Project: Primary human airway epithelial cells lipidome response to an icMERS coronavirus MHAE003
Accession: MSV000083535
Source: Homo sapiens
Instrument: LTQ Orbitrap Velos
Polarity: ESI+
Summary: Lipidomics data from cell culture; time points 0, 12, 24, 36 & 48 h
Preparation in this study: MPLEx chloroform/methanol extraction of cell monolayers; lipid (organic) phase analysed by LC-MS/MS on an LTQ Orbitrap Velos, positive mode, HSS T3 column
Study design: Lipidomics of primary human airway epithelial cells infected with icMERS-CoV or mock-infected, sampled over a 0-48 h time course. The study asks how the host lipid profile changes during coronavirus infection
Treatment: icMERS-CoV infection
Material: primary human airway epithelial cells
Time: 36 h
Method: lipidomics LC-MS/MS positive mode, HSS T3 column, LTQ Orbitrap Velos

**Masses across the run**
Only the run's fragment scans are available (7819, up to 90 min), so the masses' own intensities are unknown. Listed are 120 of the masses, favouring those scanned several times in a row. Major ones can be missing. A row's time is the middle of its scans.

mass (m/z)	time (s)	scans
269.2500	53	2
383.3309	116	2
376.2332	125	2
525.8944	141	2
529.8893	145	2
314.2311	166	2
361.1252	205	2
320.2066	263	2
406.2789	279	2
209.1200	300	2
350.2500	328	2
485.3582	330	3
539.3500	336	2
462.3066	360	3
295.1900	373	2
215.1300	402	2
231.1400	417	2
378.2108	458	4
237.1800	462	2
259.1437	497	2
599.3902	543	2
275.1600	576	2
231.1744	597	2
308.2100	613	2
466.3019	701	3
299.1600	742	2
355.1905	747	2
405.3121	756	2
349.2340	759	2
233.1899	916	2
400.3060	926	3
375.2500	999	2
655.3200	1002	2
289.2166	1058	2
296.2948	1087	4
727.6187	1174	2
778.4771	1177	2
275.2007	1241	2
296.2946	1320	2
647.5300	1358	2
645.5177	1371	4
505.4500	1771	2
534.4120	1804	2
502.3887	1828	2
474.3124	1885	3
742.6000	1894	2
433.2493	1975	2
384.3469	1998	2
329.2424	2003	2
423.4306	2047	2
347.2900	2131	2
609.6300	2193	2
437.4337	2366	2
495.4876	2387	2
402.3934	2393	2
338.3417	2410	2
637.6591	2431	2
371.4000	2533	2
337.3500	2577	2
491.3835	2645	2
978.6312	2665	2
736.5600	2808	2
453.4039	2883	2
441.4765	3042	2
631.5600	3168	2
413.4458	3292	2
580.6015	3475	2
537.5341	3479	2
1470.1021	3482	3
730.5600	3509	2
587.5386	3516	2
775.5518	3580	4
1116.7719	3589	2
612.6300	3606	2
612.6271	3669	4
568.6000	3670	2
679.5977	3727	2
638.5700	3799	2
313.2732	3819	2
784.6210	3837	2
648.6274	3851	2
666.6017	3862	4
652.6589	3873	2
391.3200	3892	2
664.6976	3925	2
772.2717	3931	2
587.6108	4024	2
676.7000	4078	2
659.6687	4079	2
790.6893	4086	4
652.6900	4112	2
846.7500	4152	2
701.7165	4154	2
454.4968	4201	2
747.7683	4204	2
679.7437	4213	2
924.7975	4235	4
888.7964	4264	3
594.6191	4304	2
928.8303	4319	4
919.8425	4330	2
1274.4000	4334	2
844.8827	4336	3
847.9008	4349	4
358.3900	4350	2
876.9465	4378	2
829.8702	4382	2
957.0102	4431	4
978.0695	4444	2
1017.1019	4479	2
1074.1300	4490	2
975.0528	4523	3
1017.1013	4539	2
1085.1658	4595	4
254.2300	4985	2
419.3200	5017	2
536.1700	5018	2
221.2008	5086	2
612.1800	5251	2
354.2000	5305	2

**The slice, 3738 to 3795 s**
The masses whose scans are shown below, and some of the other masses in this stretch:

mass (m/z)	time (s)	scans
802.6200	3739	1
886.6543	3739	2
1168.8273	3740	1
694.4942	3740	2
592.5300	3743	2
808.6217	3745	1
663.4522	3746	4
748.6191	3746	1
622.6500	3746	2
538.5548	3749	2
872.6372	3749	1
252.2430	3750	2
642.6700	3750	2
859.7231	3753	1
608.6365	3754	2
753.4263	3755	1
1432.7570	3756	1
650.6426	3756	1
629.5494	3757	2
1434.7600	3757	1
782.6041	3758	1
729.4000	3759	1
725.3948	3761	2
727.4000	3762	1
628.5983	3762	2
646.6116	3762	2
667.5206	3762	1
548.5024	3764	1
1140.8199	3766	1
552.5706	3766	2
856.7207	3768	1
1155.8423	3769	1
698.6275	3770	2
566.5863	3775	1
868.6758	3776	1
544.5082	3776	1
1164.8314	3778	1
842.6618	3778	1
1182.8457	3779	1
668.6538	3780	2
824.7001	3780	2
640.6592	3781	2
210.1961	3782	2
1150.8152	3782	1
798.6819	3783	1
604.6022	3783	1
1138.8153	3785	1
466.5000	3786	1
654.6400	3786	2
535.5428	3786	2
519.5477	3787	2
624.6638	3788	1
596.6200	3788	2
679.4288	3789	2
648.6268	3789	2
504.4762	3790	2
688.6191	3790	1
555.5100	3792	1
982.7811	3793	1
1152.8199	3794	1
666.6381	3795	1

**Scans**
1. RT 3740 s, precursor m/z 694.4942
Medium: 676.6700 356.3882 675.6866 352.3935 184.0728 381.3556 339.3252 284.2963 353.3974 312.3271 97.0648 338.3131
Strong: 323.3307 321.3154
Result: Unknown.

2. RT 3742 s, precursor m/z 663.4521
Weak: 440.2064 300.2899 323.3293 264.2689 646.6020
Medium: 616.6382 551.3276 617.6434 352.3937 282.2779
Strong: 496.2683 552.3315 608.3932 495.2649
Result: [M+H]+ of C42H63O4P; best candidate, uncertain: Tris(2,4-di-tert-butylphenyl)phosphate, CC(C)(C)c1ccc(OP(=O)(Oc2ccc(C(C)(C)C)cc2C(C)(C)C)Oc2ccc(C(C)(C)C)cc2C(C)(C)C)c(C(C)(C)C)c1.

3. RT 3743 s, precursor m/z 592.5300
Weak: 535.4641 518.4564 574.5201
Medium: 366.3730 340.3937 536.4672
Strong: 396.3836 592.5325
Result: Best ion formula, uncertain: C37H70NO4+. Confidence 0.51.
Annotated peaks:
  340.3937 C23H50N+
  366.3730 C24H48NO+
  396.3836 C25H50NO2+
  518.4564 C33H60NO3+
  536.4672 C33H62NO4+
  592.5325 C37H70NO4+ precursor

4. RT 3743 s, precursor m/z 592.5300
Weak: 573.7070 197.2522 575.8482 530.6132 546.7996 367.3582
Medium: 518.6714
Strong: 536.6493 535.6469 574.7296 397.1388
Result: Reads as inorganic or metal-containing ion. Confidence 0.80.

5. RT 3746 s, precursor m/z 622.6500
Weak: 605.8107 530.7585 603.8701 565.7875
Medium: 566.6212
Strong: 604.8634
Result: Reads as inorganic or metal-containing ion. This scan alone may not settle the call. Confidence 0.78.

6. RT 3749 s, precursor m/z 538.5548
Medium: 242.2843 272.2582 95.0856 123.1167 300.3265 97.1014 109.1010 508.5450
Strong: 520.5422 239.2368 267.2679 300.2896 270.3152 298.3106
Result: Ion C35H72NO2+, likely [M+H]+ of C35H71NO2; structure open. Confidence 0.87.
Annotated peaks:
  95.0856 C7H11+
  97.1014 C7H13+
  109.1010 C8H13+
  123.1167 C9H15+
  239.2368 C16H31O+
  242.2843 C16H36N+
  267.2679 C18H35O+
  270.3152 C18H40N+
  272.2582 C16H34NO2+
  298.3106 C19H40NO+
  300.2896 C18H38NO2+
  300.3265 C19H42NO+
  508.5450 C34H70NO+
  520.5422 C35H70NO+
Chance of each structure for C35H71NO2 [M+H]+:
  0.10 2-(heptadecylamino)octadec-4-ene-1,3-diol, CCCCCCCCCCCCCC=CC(O)C(CO)NCCCCCCCCCCCCCCCCC
  0.90 something else

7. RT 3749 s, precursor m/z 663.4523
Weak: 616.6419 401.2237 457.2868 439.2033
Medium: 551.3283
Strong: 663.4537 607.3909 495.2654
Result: Likely Tris(2,4-di-tert-butylphenyl)phosphate, CC(C)(C)c1ccc(OP(=O)(Oc2ccc(C(C)(C)C)cc2C(C)(C)C)Oc2ccc(C(C)(C)C)cc2C(C)(C)C)c(C(C)(C)C)c1 (C42H63O4P, [M+H]+). Confidence 0.77. Likely class: Organic phosphoric acids and derivatives.
Annotated peaks:
  401.2237 C24H34O3P+
  439.2033 C26H32O4P+
  457.2868 C28H42O3P+
  495.2654 C30H40O4P+
  551.3283 C34H48O4P+
  607.3909 C38H56O4P+
  663.4537 C42H64O4P+ precursor
Chance of each structure for C42H63O4P [M+H]+:
  0.77 Tris(2,4-di-tert-butylphenyl)phosphate, CC(C)(C)c1ccc(OP(=O)(Oc2ccc(C(C)(C)C)cc2C(C)(C)C)Oc2ccc(C(C)(C)C)cc2C(C)(C)C)c(C(C)(C)C)c1
  0.04 tris(3,5-ditert-butylphenyl) phosphate, CC(C)(C)c1cc(OP(=O)(Oc2cc(C(C)(C)C)cc(C(C)(C)C)c2)Oc2cc(C(C)(C)C)cc(C(C)(C)C)c2)cc(C(C)(C)C)c1
  0.19 something else

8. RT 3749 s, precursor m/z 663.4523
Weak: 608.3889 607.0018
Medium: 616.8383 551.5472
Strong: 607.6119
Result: Composition C42H64O4P+; not identified further. This scan alone may not settle the call. Some main peaks are unassigned, so the spectrum may be mixed.

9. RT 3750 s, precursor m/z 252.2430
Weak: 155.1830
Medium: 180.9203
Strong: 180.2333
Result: Composition C15H30N3+; not identified further. This scan alone may not settle the call. Some main peaks are unassigned, so the spectrum may be mixed.

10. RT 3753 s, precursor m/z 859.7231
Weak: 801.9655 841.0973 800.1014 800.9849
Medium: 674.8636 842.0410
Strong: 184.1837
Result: Best ion formula, uncertain: C49H100N2O7P+. This scan alone may not settle the call.

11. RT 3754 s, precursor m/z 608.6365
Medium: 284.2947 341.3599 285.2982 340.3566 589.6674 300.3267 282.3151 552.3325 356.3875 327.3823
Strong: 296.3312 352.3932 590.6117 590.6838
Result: Unknown.

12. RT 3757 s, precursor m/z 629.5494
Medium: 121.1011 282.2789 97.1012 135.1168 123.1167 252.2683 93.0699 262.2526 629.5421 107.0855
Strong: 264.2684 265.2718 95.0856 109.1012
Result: Reads as inorganic or metal-containing ion. This scan alone may not settle the call. Confidence 0.75.

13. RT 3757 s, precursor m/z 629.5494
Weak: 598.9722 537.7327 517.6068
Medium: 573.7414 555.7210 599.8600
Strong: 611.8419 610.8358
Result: Reads as inorganic or metal-containing ion. This scan alone may not settle the call. Confidence 0.78.

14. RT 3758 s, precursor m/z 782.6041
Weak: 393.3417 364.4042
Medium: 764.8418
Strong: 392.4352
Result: Probably PE 40:2, C45H86NO8P, as [M+H-H2O]+. Confidence 0.72.

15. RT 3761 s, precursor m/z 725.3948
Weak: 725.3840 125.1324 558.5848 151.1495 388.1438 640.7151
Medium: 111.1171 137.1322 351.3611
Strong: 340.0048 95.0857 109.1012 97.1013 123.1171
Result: Small ions: 137.1322 C10H17+, 125.1324 C9H17+, 123.1171 C9H15+, 111.1171 C8H15+, 109.1012 C8H13+, 97.1013 C7H13+, 95.0857 C7H11+.

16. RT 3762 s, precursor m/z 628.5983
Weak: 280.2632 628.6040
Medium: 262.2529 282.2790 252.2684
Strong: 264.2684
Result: Composition C42H78NO2+; not identified further. Confidence 0.99. Likely class: Sphingolipids.
Annotated peaks:
  252.2684 C17H34N+
  262.2529 C18H32N+
  264.2684 C18H34N+
  280.2632 C18H34NO+
  282.2790 C18H36NO+
  628.6040 C42H78NO2+ precursor

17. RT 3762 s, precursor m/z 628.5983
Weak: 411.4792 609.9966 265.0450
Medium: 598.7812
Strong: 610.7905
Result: Composition C42H78NO2+; not identified further. This scan alone may not settle the call. Some main peaks are unassigned, so the spectrum may be mixed.

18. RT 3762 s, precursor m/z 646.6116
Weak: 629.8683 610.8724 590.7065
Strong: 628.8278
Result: Composition C42H80NO3+; not identified further. This scan alone may not settle the call. Some main peaks are unassigned, so the spectrum may be mixed.

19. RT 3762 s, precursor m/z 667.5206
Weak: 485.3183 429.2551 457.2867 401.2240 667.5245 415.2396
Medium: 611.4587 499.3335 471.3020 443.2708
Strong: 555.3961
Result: Best ion formula, uncertain: C43H72O3P+. Confidence 0.51.
Annotated peaks:
  401.2240 C24H34O3P+
  429.2551 C26H38O3P+
  443.2708 C27H40O3P+
  457.2867 C28H42O3P+
  471.3020 C29H44O3P+
  485.3183 C30H46O3P+
  499.3335 C31H48O3P+
  555.3961 C35H56O3P+
  611.4587 C39H64O3P+
  667.5245 C43H72O3P+ precursor

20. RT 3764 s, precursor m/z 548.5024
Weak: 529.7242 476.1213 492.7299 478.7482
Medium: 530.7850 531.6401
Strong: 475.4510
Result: Best ion formula, uncertain: C35H66NO3+. This scan alone may not settle the call. Confidence 0.75.
Annotated peaks:
  475.4510 C32H59O2+

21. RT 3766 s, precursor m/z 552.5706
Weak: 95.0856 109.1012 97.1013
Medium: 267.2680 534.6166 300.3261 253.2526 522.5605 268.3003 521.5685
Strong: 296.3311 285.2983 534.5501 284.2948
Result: Ion C36H74NO2+, likely [M+H]+ of C36H73NO2; structure open. Confidence 0.85.
Annotated peaks:
  95.0856 C7H11+
  97.1013 C7H13+
  109.1012 C8H13+
  253.2526 C17H33O+
  267.2680 C18H35O+
  268.3003 C18H38N+
  284.2948 C18H38NO+
  296.3311 C20H42N+
  300.3261 C19H42NO+
  522.5605 C35H72NO+
Chance of each structure for C36H73NO2 [M+H]+:
  0.08 N-(1-hydroxyoctadecan-2-yl)octadecanamide, CCCCCCCCCCCCCCCCCC(=O)NC(CO)CCCCCCCCCCCCCCCC
  0.06 CCCCCCCCCCCCCCCCCCNC(CO)C(=O)CCCCCCCCCCCCCCC (in silico)
  0.86 something else

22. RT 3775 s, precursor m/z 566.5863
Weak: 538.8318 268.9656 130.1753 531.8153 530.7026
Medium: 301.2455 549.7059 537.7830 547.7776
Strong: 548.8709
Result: Best ion formula, uncertain: C37H76NO2+. This scan alone may not settle the call.

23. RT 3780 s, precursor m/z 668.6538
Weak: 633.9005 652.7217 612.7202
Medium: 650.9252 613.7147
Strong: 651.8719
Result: Best ion formula, uncertain: C42H86NO4+. Some main peaks are unassigned, so the spectrum may be mixed.

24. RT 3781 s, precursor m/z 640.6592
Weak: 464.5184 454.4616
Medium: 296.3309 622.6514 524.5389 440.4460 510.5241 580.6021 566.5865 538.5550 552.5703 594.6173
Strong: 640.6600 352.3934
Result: Best formula C41H85NO3 as [M+H]+; not identified further.
Annotated peaks:
  296.3309 C20H42N+
  352.3934 C24H50N+
  440.4460 C28H58NO2+
  454.4616 C29H60NO2+
  464.5184 C32H66N+
  510.5241 C33H68NO2+
  524.5389 C34H70NO2+
  538.5550 C35H72NO2+
  552.5703 C36H74NO2+
  566.5865 C37H76NO2+
  580.6021 C38H78NO2+
  594.6173 C39H80NO2+
  622.6514 C41H84NO2+
  640.6600 C41H86NO3+ precursor

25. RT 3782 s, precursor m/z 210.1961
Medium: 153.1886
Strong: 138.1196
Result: Composition C12H24N3+; not identified further. This scan alone may not settle the call. Some main peaks are unassigned, so the spectrum may be mixed.

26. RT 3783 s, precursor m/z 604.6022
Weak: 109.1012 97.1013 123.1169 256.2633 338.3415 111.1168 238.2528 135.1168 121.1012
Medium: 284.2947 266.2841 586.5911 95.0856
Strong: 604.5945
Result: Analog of Cer 40:1;O2; mass difference -18.0106, -H2O. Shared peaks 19, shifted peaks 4. Ion formula C40H78NO2+. Likely change: water lost: an anhydro form, or an in-source dehydration ion of the same compound. The link is tentative.
Annotated peaks:
  95.0856 C7H11+
  97.1013 C7H13+
  109.1012 C8H13+
  111.1168 C8H15+
  121.1012 C9H13+
  123.1169 C9H15+
  135.1168 C10H15+
  266.2841 C18H36N+
  284.2947 C18H38NO+
  338.3415 C22H44NO+
  586.5911 C40H76NO+

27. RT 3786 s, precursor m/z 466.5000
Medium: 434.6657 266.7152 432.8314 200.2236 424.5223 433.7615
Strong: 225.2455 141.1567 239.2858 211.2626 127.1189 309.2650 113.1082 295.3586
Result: Best ion formula, uncertain: C31H64NO+. This scan alone may not settle the call.

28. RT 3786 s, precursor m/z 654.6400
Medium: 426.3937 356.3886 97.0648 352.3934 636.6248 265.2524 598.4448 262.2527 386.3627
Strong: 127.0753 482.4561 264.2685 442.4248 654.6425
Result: A weak lead: Cer 41:0;O3, C41H83NO4, [M+H]+. Confidence 0.58.
Annotated peaks:
  97.0648 C6H9O+
  127.0753 C7H11O2+
  262.2527 C18H32N+
  264.2685 C18H34N+
  265.2524 C18H33O+
  352.3934 C24H50N+
  356.3886 C23H50NO+
  386.3627 C23H48NO3+
  426.3937 C26H52NO3+
  442.4248 C27H56NO3+
  482.4561 C30H60NO3+
  636.6248 C41H82NO3+
  654.6425 C41H84NO4+ precursor

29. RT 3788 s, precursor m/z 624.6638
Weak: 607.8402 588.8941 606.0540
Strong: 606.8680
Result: Best ion formula, uncertain: C41H86NO2+.

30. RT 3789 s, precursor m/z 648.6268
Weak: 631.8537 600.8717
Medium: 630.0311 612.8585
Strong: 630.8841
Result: Composition C42H82NO3+; not identified further. This scan alone may not settle the call.

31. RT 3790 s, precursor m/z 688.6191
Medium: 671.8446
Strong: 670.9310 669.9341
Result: Best ion formula, uncertain: C42H83NNaO4+. This ion alone may not settle the call.

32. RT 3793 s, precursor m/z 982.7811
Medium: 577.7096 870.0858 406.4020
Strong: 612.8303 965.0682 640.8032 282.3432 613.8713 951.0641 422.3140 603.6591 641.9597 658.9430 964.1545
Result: Best ion formula, uncertain: C64H104NO6+. This scan alone may not settle the call. Some main peaks are unassigned, so the spectrum may be mixed.

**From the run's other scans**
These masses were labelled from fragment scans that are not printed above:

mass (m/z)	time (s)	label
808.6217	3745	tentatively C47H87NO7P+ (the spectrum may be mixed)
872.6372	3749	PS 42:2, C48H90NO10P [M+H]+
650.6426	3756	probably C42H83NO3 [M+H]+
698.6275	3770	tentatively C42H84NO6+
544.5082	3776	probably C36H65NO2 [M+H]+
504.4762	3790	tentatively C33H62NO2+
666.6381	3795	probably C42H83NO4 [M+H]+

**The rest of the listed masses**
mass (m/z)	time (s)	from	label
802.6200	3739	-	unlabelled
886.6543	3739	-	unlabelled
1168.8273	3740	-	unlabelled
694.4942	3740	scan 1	unlabelled
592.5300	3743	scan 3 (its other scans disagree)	tentatively C37H70NO4+
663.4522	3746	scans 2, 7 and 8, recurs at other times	likely Tris(2,4-di-tert-butylphenyl)phosphate, C42H63O4P [M+H]+, usually a lab contaminant (perhaps background, or a peak's tail)
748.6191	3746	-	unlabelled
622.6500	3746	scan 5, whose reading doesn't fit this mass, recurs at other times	unlabelled (perhaps background, or a peak's tail)
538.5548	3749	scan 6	probably C35H71NO2 [M+H]+
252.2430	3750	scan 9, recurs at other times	probably C15H30N3+ (the spectrum may be mixed) (perhaps background, or a peak's tail)
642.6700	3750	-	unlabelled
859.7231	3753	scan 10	tentatively C49H100N2O7P+
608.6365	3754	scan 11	unlabelled
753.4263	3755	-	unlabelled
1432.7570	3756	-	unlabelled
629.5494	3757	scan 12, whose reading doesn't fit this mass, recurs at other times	unlabelled (perhaps background, or a peak's tail)
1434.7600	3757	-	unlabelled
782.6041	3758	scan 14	likely PE 40:2, C45H86NO8P [M+H-H2O]+
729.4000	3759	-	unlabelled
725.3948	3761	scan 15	unlabelled
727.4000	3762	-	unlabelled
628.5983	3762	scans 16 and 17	C42H78NO2+
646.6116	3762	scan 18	probably C42H80NO3+ (the spectrum may be mixed)
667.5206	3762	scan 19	tentatively C43H72O3P+
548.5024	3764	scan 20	tentatively C35H66NO3+
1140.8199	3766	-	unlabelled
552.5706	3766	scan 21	probably C36H73NO2 [M+H]+
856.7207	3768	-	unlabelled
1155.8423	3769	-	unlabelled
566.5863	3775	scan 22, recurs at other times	tentatively C37H76NO2+ (perhaps background, or a peak's tail)
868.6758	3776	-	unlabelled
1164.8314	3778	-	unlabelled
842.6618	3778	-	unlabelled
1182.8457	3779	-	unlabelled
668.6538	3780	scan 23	tentatively C42H86NO4+ (the spectrum may be mixed)
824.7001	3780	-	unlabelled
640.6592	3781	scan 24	probably C41H85NO3 [M+H]+
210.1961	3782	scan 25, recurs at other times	probably C12H24N3+ (the spectrum may be mixed) (perhaps background, or a peak's tail)
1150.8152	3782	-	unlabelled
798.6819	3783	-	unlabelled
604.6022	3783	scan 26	C40H78NO2+
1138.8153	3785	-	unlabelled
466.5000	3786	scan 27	tentatively C31H64NO+
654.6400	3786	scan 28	tentatively Cer 41:0;O3, C41H83NO4 [M+H]+
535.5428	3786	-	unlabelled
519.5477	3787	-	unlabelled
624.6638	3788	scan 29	tentatively C41H86NO2+
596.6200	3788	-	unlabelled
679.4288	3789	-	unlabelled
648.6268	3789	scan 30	probably C42H82NO3+
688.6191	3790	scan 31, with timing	probably [M+Na]+ of the molecule that gives 666.6381 (C42H83NO4)
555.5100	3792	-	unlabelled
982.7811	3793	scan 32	tentatively C64H104NO6+ (the spectrum may be mixed)
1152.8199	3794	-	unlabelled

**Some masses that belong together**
- At 3795 s, 2 masses probably come from one molecule, C42H83NO4: 666.6381 [M+H]+ and 688.6191 [M+Na]+.